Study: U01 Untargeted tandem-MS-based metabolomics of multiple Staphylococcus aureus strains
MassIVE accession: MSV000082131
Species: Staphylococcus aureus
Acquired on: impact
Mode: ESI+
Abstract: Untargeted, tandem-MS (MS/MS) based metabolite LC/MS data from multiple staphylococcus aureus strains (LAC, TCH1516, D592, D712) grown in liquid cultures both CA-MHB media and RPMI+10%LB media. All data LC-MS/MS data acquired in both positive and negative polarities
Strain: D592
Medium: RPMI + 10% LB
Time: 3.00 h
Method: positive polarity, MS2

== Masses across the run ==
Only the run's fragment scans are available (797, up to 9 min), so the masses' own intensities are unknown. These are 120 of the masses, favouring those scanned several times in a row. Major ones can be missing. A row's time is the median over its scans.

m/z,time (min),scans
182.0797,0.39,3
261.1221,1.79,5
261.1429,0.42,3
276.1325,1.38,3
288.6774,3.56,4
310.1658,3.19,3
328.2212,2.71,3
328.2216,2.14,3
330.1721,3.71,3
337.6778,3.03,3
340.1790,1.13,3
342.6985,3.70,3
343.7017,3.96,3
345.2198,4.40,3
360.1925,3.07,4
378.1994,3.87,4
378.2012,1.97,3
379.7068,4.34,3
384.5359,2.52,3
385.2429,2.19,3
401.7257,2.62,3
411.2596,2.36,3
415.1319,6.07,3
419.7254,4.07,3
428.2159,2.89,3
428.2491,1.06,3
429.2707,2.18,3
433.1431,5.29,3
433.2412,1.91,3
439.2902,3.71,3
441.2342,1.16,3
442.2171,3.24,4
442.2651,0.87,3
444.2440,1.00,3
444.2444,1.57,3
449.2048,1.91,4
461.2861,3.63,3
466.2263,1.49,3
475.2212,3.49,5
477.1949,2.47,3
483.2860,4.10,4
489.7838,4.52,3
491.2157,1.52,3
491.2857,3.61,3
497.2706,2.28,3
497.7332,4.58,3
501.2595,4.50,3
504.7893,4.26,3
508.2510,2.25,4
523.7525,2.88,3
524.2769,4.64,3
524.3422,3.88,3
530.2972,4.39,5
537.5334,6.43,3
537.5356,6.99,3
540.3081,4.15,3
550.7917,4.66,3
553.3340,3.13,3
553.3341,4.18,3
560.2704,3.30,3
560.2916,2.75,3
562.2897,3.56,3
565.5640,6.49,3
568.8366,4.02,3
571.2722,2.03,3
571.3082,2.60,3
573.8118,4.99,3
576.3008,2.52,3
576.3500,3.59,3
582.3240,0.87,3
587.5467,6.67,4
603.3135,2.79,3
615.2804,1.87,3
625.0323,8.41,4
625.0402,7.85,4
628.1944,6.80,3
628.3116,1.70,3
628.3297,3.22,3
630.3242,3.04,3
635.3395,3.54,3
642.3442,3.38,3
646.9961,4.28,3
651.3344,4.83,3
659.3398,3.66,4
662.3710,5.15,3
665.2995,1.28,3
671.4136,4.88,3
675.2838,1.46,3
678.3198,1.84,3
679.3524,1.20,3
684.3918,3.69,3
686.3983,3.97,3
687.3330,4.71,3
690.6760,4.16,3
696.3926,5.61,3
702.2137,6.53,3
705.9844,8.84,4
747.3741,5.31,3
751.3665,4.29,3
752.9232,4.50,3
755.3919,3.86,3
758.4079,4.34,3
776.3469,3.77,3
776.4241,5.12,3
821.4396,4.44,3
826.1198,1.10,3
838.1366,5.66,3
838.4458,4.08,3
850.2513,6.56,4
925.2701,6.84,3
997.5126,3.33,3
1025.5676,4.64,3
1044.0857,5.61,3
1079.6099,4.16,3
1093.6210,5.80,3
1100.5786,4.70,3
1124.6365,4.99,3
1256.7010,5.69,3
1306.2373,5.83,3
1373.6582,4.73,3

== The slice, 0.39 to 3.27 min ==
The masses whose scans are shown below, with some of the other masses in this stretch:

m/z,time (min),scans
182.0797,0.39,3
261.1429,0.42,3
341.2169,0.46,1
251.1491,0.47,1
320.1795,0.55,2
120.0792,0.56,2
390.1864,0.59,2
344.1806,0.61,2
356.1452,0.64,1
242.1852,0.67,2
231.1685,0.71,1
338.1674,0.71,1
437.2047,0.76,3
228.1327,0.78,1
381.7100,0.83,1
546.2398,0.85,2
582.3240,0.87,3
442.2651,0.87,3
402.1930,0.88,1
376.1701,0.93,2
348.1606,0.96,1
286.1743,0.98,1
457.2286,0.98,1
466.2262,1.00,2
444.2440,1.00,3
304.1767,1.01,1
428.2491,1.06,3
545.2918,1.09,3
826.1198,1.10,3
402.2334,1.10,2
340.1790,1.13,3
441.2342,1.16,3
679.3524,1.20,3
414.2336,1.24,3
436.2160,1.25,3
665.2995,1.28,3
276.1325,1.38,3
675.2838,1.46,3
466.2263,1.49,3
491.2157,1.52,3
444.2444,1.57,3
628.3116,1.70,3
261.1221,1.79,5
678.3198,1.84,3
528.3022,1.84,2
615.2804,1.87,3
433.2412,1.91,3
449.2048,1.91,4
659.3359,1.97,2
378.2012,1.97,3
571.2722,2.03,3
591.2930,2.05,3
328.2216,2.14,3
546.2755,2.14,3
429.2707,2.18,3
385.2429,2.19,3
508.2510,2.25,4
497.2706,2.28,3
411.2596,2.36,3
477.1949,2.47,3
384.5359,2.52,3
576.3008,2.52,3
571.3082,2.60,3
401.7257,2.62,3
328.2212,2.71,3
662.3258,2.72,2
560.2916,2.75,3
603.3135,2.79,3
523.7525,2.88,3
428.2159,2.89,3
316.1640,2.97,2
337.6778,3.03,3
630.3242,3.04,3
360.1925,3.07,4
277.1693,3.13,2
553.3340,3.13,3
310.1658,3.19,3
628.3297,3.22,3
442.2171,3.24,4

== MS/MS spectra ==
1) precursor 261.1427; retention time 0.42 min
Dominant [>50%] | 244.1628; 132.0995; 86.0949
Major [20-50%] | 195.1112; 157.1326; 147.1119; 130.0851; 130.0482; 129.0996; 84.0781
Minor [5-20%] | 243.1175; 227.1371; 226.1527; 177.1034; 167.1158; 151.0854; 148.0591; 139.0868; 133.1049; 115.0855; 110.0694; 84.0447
Best ion formula, uncertain: C11H21N2O5+. Confidence 0.60. Likely class: Carboxylic acids and derivatives.

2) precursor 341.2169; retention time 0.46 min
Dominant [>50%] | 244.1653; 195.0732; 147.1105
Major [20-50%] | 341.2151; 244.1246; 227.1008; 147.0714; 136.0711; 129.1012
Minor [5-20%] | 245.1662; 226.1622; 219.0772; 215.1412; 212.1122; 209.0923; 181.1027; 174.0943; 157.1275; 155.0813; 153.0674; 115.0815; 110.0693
Composition C16H29N4O4+; not identified further. This scan alone may not settle the call.

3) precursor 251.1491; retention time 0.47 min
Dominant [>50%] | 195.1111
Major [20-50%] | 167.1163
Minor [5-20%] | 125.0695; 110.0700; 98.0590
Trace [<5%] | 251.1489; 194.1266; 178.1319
Fragment formulas: 195.1111 C10H15N2O2+, 167.1163 C9H15N2O+, 110.0700 C5H8N3+. C12H19N4O2+; most likely C12H18N4O2 as [M+H]+. No structure assigned. Confidence 0.84. Likely class: Carboxylic acids and derivatives.
Structure candidates for C12H18N4O2 [M+H]+, most likely first: Cyclo(histidyl-leucyl), CC(C)CC1NC(=O)C(Cc2cnc[nH]2)NC1=O: 37%; other: 63%

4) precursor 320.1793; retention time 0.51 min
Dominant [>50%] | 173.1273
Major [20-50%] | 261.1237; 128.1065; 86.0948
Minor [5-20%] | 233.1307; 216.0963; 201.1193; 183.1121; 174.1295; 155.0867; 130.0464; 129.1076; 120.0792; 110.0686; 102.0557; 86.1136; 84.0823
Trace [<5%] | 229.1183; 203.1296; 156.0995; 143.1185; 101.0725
Assigned product ions: 173.1273 C8H17N2O2+, 128.1065 C7H14NO+. C13H26N3O6+; most likely C13H25N3O6 as [M+H]+. No structure assigned. Confidence 0.83.

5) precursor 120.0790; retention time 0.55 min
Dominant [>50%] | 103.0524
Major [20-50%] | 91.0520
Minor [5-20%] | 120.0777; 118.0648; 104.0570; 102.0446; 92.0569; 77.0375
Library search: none. Formula: undetermined. Mass differences fit NH3 to 103.0524. Low-mass fragments fit 118.0648 C8H8N+.

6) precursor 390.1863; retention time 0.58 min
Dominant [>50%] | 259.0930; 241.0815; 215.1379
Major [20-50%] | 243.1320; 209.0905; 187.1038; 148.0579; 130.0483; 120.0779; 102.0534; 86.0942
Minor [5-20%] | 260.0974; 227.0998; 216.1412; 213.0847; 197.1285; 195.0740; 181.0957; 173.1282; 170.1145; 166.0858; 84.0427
Assigned product ions: 243.1320 C11H19N2O4+, 241.0815 C10H13N2O5+, 215.1379 C10H19N2O3+, 209.0905 C10H13N2O3+, 130.0483 C5H8NO3+, 102.0534 C4H8NO2+. [M+H]+ of C16H27N3O8; a weak lead is Leu-Glu-Glu, CC(C)CC(N)C(=O)NC(CCC(=O)O)C(=O)NC(CCC(=O)O)C(=O)O or something close to it. Confidence 0.51.
Structure candidates for C16H27N3O8 [M+H]+, most likely first: Leu-Glu-Glu, CC(C)CC(N)C(=O)NC(CCC(=O)O)C(=O)NC(CCC(=O)O)C(=O)O: 7%; Ile-Glu-Glu, CCC(C)C(N)C(=O)NC(CCC(=O)O)C(=O)NC(CCC(=O)O)C(=O)O: 5%; other: 88%

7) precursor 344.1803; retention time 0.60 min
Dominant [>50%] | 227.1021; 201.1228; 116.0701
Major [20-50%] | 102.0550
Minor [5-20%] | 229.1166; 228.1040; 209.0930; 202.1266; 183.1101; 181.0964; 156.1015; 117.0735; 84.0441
Assigned ions: 201.1228 C9H17N2O3+, 116.0701 C5H10NO2+. [M+H]+ of C15H25N3O6; a weak lead is Glu-Val-Pro, CC(C)C(NC(=O)C(N)CCC(=O)O)C(=O)N1CCCC1C(=O)O or something close to it. Confidence 0.56.

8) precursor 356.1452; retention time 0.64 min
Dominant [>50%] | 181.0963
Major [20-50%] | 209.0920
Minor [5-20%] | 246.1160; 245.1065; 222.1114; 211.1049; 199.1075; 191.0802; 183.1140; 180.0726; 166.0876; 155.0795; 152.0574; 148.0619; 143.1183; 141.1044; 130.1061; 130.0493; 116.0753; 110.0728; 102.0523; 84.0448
C15H22N3O7+; most likely C15H21N3O7 as [M+H]+. No structure assigned. This scan alone may not settle the call. Confidence 0.78.

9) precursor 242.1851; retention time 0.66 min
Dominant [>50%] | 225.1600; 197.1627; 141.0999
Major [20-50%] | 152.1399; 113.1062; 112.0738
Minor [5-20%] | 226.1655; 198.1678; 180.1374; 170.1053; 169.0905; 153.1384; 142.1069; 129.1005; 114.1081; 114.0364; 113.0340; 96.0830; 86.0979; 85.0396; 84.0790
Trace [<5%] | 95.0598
Fragment formulas: 225.1600 C12H21N2O2+, 197.1627 C11H21N2O+, 129.1005 C6H13N2O+, 113.1062 C6H13N2+, 112.0738 C6H10NO+, 84.0790 C5H10N+. C12H24N3O2+; most likely C12H23N3O2 as [M+H]+. No structure assigned. Confidence 0.71.
Structure candidates for C12H23N3O2 [M+H]+, most likely first: 3-(4-aminobutyl)-6-(2-methylpropyl)piperazine-2,5-dione, CC(C)CC1NC(=O)C(CCCCN)NC1=O: 40%; 3-(4-aminobutyl)-6-[(2S)-butan-2-yl]piperazine-2,5-dione, CCC(C)C1NC(=O)C(CCCCN)NC1=O (in silico): 10%; other: 50%

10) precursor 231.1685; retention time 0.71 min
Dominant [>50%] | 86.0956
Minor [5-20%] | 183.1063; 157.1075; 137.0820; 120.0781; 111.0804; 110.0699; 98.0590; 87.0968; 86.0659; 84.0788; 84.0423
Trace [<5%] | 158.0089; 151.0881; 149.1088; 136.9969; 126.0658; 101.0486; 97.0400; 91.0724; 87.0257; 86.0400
Likely ValylIsoleucine, CCC(C)C(NC(=O)C(N)C(C)C)C(=O)O or a close isomer (C11H22N2O3, [M+H]+). Confidence 0.72. Likely class: Carboxylic acids and derivatives. This scan alone may not settle the call.

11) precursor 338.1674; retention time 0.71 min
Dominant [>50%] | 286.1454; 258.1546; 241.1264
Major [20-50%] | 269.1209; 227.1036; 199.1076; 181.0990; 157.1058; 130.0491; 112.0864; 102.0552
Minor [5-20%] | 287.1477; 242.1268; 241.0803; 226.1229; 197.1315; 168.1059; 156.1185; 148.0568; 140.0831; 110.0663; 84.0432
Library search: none. Formula: undetermined. Low-mass fragments fit 130.0491 C5H8NO3+, 102.0552 C4H8NO2+.

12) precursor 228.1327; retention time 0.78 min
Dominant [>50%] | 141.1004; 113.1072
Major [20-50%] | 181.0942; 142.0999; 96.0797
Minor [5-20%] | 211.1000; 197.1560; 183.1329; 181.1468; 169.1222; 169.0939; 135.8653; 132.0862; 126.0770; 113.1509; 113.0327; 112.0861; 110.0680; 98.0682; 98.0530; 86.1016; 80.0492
C10H18N3O3+; most likely C10H17N3O3 as [M+H]+. No structure assigned. Confidence 0.91. Likely class: Carboxylic acids and derivatives. This scan alone may not settle the call.
Structure candidates for C10H17N3O3 [M+H]+, most likely first: CC(C)CC1NC(=O)C(CC(N)=O)NC1=O: 12%; Cordycedipeptide A, CCC(C)C1NC(=O)C(CC(N)=O)NC1=O: 12%; other: 76%

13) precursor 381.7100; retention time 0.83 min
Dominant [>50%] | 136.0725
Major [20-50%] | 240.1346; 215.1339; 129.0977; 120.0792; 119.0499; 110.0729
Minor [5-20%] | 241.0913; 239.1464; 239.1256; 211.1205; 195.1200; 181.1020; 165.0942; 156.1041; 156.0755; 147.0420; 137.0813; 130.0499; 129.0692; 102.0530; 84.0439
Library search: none. Formula: undetermined. Low-mass fragments fit 129.0692 C10H9+, 84.0439 C4H6NO+.

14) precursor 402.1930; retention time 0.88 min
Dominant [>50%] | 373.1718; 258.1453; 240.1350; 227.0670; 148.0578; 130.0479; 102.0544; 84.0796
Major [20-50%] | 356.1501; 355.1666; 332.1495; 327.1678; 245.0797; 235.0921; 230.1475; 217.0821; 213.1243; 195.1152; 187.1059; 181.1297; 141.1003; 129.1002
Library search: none. Formula: undetermined. Mass differences fit C2H6O to 356.1501. Low-mass fragments fit 102.0544 C4H8NO2+, 84.0796 C5H10N+. Commonly read as 84.0796 (lysine or pipecolate immonium), though other structures fit.

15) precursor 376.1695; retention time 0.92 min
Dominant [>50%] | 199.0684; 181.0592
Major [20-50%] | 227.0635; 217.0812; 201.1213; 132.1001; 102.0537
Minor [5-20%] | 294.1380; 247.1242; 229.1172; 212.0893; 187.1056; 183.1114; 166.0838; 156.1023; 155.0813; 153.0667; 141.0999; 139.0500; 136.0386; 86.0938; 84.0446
Fragments: 227.0635 C9H11N2O5+, 217.0812 C8H13N2O5+, 201.1213 C9H17N2O3+, 181.0592 C8H9N2O3+, 132.1001 C6H14NO2+, 102.0537 C4H8NO2+. [M+H]+ of C15H25N3O8; a weak lead is Glu-Asp-Leu, CC(C)CC(NC(=O)C(CC(=O)O)NC(=O)C(N)CCC(=O)O)C(=O)O or something close to it. Confidence 0.50. Likely class: Polypeptides.
Structure candidates for C15H25N3O8 [M+H]+, most likely first: Glu-Asp-Leu, CC(C)CC(NC(=O)C(CC(=O)O)NC(=O)C(N)CCC(=O)O)C(=O)O: 18%; Glu-Asp-Ile, CCC(C)C(NC(=O)C(CC(=O)O)NC(=O)C(N)CCC(=O)O)C(=O)O: 8%; other: 74%

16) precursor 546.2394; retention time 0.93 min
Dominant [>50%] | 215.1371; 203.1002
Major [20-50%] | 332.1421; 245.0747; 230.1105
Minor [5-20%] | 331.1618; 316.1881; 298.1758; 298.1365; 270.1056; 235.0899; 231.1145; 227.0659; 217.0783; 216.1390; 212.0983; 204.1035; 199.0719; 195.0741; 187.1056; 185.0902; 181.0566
Fragment formulas: 245.0747 C9H13N2O6+, 230.1105 C9H16N3O4+, 227.0659 C9H11N2O5+, 215.1371 C10H19N2O3+, 199.0719 C8H11N2O4+, 185.0902 C8H13N2O3+. C22H36N5O11+; most likely C22H35N5O11 as [M+H]+. No structure assigned. Confidence 0.86.
Structure candidates for C22H35N5O11 [M+H]+, most likely first: CC(C)C(NC(=O)C(CCC(=O)O)NC(=O)C(N)CC(=O)O)C(=O)N1CCCC1C(=O)NC(CO)C(=O)O (in silico): 13%; CC(C)C(NC(=O)C(CC(=O)O)NC(=O)C(N)CCC(=O)O)C(=O)N1CCCC1C(=O)NC(CO)C(=O)O (in silico): 4%; other: 83%

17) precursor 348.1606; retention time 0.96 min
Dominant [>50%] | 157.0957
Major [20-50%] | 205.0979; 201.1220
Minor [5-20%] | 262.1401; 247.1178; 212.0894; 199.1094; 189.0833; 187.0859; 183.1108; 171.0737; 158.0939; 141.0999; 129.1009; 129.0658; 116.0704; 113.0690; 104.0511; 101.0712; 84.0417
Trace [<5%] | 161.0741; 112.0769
C14H26N3O5S+; most likely C14H25N3O5S as [M+H]+. No structure assigned. This scan alone may not settle the call. Confidence 0.82.
Structure candidates for C14H25N3O5S [M+H]+, most likely first: Thr-Met-Pro, CSCCC(NC(=O)C(N)C(C)O)C(=O)N1CCCC1C(=O)O: 39%; other: 61%

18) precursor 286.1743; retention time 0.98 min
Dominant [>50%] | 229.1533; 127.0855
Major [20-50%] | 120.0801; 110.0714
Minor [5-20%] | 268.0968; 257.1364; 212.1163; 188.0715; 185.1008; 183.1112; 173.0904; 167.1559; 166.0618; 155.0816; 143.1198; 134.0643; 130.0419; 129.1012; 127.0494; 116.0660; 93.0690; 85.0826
C13H24N3O4+; most likely C13H23N3O4 as [M+H]+. No structure assigned. This scan alone may not settle the call. Confidence 0.78.
Structure candidates for C13H23N3O4 [M+H]+, most likely first: Gly-Pro-Ile, CCC(C)C(NC(=O)C1CCCN1C(=O)CN)C(=O)O: 15%; Gly-Pro-Leu, CC(C)CC(NC(=O)C1CCCN1C(=O)CN)C(=O)O: 11%; other: 74%

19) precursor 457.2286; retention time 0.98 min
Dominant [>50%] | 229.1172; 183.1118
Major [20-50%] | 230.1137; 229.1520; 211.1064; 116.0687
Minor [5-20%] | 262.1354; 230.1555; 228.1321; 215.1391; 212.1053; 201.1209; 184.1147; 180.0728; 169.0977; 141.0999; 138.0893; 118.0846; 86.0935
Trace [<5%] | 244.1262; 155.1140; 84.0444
Best ion formula, uncertain: C20H33N4O8+. This ion alone may not settle the call. Confidence 0.86.

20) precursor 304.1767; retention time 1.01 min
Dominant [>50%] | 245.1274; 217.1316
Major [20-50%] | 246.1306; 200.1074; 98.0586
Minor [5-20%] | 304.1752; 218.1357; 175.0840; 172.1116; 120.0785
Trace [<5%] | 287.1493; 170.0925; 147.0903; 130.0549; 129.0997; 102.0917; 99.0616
Assigned ions: 245.1274 C14H17N2O2+, 217.1316 C13H17N2O+, 200.1074 C13H14NO+, 98.0586 C5H8NO+. Likely N=C(N)NCCCC1NC(=O)C(Cc2ccccc2)NC1=O or a close isomer (C15H21N5O2, [M+H]+). Confidence 0.73. Likely class: Carboxylic acids and derivatives.

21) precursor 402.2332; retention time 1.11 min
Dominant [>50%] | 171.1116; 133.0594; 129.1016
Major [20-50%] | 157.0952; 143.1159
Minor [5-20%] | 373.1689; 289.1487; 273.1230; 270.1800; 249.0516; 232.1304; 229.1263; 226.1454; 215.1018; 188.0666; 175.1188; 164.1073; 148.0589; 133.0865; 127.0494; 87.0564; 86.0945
C17H32N5O6+; most likely C17H31N5O6 as [M+H]+. No structure assigned. This scan alone may not settle the call. Confidence 0.93.

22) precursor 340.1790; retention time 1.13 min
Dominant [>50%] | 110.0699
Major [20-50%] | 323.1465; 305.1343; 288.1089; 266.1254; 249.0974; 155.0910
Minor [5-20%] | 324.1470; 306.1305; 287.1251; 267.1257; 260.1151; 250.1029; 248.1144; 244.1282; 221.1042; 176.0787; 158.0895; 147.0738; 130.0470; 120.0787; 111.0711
Reads as metal adduct ion. Confidence 0.62.

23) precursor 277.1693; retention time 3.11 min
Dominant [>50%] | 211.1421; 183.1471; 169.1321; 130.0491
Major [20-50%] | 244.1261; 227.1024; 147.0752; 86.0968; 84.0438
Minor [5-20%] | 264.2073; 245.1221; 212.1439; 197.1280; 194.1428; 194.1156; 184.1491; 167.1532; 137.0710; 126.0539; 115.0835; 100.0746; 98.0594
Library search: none. Formula: undetermined. Low-mass fragments fit 86.0968 C5H12N+, 84.0438 C4H6NO+. Commonly read as 86.0968 (leucine or isoleucine immonium), 84.0438 (glutamate or glutamine fragment), though other structures fit.

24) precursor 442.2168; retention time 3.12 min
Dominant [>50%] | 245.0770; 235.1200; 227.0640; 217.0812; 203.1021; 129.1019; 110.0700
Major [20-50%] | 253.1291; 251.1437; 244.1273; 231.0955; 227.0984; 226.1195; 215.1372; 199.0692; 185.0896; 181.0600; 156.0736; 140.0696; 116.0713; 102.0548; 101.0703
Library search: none. Tentative formulas, best first: C20H32N3O8+, score 0.09. Low-mass fragments fit 116.0713 C5H10NO2+, 102.0548 C4H8NO2+, 101.0703 C4H9N2O+.

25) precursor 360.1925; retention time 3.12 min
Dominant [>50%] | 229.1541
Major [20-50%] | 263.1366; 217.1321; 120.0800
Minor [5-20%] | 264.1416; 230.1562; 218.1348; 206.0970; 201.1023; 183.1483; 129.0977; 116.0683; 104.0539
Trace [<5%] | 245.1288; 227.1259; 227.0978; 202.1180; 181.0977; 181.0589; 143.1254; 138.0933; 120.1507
Assigned product ions: 263.1366 C14H19N2O3+, 229.1541 C11H21N2O3+, 217.1321 C13H17N2O+, 120.0800 C8H10N+. Best ion formula, uncertain: C16H30N3O4S+. Confidence 0.70.
Structure candidates for C16H29N3O4S [M+H]+, most likely first: Met-Pro-Leu, CSCCC(N)C(=O)N1CCCC1C(=O)NC(CC(C)C)C(=O)O: 5%; Met-Pro-Ile, CCC(C)C(NC(=O)C1CCCN1C(=O)C(N)CCSC)C(=O)O: 5%; other: 90%

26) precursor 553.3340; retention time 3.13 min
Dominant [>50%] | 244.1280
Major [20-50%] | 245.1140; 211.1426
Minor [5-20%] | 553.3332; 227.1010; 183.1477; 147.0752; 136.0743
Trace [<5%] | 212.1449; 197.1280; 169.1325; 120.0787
Assigned ions: 244.1280 C10H18N3O4+, 211.1426 C11H19N2O2+. [M+H]+ of C26H44N6O7; a weak lead is CC(C)CC(N)C(=O)N1CCCC1C(=O)NC(C(=O)N1CCCC1C(=O)NC(CCC(N)=O)C(=O)O)C(C)C or something close to it. Confidence 0.58.

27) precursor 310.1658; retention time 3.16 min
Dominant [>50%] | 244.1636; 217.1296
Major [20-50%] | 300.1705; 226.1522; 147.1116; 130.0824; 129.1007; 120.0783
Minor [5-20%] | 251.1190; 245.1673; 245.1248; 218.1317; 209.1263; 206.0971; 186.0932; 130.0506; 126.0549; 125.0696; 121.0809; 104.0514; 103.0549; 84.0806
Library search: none. Formula: undetermined. Low-mass fragments fit 103.0549 C8H7+, 84.0806 C5H10N+.

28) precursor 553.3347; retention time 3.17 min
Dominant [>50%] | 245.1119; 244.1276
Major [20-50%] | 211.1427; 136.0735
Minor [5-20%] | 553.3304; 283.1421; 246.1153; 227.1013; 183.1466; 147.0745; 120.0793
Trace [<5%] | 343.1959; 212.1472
Fragments: 244.1276 C10H18N3O4+, 211.1427 C11H19N2O2+, 120.0793 C8H10N+. [M+H]+ of C26H44N6O7; a weak lead is CC(C)CC(N)C(=O)N1CCCC1C(=O)NC(C(=O)N1CCCC1C(=O)NC(CCC(N)=O)C(=O)O)C(C)C or something close to it. Confidence 0.58.

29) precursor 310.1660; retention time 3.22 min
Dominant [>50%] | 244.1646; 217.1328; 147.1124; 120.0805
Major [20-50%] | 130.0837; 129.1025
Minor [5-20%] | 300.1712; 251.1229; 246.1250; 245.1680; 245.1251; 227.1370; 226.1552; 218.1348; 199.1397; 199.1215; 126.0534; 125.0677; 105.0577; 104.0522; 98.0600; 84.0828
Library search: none. Formula: undetermined. Low-mass fragments fit 129.1025 C6H13N2O+, 120.0805 C8H10N+. Commonly read as 120.0805 (phenylalanine immonium), though other structures fit.

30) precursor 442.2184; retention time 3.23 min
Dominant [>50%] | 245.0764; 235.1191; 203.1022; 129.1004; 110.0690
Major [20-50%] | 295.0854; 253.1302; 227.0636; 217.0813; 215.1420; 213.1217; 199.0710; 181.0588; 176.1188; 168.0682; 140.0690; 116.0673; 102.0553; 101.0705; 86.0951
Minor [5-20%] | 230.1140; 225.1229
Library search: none. Formula: undetermined. Low-mass fragments fit 102.0553 C4H8NO2+, 101.0705 C4H9N2O+, 86.0951 C5H12N+. Commonly read as 86.0951 (leucine or isoleucine immonium), though other structures fit.

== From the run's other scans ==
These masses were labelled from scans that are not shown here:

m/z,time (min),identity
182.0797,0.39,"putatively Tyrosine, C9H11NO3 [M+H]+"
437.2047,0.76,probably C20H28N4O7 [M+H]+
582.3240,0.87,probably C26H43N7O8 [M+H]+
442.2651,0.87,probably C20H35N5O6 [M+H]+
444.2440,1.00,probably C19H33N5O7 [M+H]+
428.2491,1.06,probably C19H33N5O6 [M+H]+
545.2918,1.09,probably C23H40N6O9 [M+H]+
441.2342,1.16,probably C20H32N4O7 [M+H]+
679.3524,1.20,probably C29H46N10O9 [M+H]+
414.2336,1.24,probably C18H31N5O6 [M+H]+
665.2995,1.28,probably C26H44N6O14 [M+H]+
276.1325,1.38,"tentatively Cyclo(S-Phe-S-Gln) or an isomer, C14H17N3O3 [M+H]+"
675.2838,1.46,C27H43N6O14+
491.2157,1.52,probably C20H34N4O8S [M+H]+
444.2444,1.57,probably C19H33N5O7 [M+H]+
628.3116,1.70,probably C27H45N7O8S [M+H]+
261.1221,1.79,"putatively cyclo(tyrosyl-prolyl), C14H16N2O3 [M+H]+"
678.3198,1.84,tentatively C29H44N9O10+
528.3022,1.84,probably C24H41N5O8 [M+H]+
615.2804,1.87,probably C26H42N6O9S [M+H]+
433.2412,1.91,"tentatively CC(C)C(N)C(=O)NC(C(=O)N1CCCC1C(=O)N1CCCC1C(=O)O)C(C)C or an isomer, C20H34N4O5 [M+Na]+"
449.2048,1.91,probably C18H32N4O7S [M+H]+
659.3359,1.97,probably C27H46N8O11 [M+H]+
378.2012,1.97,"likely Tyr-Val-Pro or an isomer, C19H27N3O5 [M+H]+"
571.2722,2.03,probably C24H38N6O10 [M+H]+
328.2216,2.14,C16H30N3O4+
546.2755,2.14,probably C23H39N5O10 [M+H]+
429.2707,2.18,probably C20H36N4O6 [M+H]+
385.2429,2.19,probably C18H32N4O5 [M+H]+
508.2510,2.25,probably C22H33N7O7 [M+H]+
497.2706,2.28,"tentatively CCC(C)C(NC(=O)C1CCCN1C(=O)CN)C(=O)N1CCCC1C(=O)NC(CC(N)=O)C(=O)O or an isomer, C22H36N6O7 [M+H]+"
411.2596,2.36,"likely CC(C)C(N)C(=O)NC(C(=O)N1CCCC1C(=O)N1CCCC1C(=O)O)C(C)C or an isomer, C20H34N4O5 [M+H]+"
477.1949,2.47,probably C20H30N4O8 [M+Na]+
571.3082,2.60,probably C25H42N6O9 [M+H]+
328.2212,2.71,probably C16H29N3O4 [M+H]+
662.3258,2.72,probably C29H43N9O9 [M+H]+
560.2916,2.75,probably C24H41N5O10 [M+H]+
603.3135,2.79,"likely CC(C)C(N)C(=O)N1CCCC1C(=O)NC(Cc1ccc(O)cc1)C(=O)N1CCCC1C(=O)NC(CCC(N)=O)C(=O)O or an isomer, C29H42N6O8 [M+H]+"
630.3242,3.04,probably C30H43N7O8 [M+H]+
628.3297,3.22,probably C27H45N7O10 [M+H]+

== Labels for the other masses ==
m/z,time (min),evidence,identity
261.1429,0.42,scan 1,tentatively C11H21N2O5+
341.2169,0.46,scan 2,probably C16H29N4O4+
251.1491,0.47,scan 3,probably C12H18N4O2 [M+H]+
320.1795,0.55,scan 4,probably C13H25N3O6 [M+H]+
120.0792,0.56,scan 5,unassigned
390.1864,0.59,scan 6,"tentatively Leu-Glu-Glu or an isomer, C16H27N3O8 [M+H]+"
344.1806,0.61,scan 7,"tentatively Glu-Val-Pro or an isomer, C15H25N3O6 [M+H]+"
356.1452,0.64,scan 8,probably C15H21N3O7 [M+H]+
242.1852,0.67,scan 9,probably C12H23N3O2 [M+H]+
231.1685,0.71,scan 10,"likely ValylIsoleucine or an isomer, C11H22N2O3 [M+H]+"
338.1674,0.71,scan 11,unassigned
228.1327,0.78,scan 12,probably C10H17N3O3 [M+H]+
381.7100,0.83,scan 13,unassigned
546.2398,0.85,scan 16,probably C22H35N5O11 [M+H]+
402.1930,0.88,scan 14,unassigned
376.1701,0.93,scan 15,"tentatively Glu-Asp-Leu or an isomer, C15H25N3O8 [M+H]+"
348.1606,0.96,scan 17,probably C14H25N3O5S [M+H]+
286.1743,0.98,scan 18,probably C13H23N3O4 [M+H]+
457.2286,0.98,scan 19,tentatively C20H33N4O8+
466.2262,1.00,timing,probably [M+Na]+ of the molecule that gives 444.2440 (C19H33N5O7)
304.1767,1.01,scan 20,"likely N=C(N)NCCCC1NC(=O)C(Cc2ccccc2)NC1=O or an isomer, C15H21N5O2 [M+H]+"
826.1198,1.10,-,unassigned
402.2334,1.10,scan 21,probably C17H31N5O6 [M+H]+
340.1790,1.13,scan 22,probably a metal adduct ion
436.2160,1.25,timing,probably [M+Na]+ of the molecule that gives 414.2336 (C18H31N5O6)
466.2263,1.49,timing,probably [M+Na]+ of the molecule that gives 444.2444 (C19H33N5O7)
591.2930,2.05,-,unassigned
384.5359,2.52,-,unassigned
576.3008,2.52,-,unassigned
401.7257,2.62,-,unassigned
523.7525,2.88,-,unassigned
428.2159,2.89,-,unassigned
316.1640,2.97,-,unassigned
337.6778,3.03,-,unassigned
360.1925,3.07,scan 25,tentatively C16H30N3O4S+
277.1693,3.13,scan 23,unassigned
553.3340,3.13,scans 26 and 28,"tentatively CC(C)CC(N)C(=O)N1CCCC1C(=O)NC(C(=O)N1CCCC1C(=O)NC(CCC(N)=O)C(=O)O)C(C)C or an isomer, C26H44N6O7 [M+H]+"
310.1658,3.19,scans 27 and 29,unassigned
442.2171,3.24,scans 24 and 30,unassigned

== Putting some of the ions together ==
- At 1.00 min, 2 masses probably come from one molecule, C19H33N5O7: 444.2440 [M+H]+ and 466.2262 [M+Na]+.
- At 1.24 min, 2 masses probably come from one molecule, C18H31N5O6: 414.2336 [M+H]+ and 436.2160 [M+Na]+.
- At 1.57 min, 2 masses probably come from one molecule, C19H33N5O7: 444.2444 [M+H]+ and 466.2263 [M+Na]+.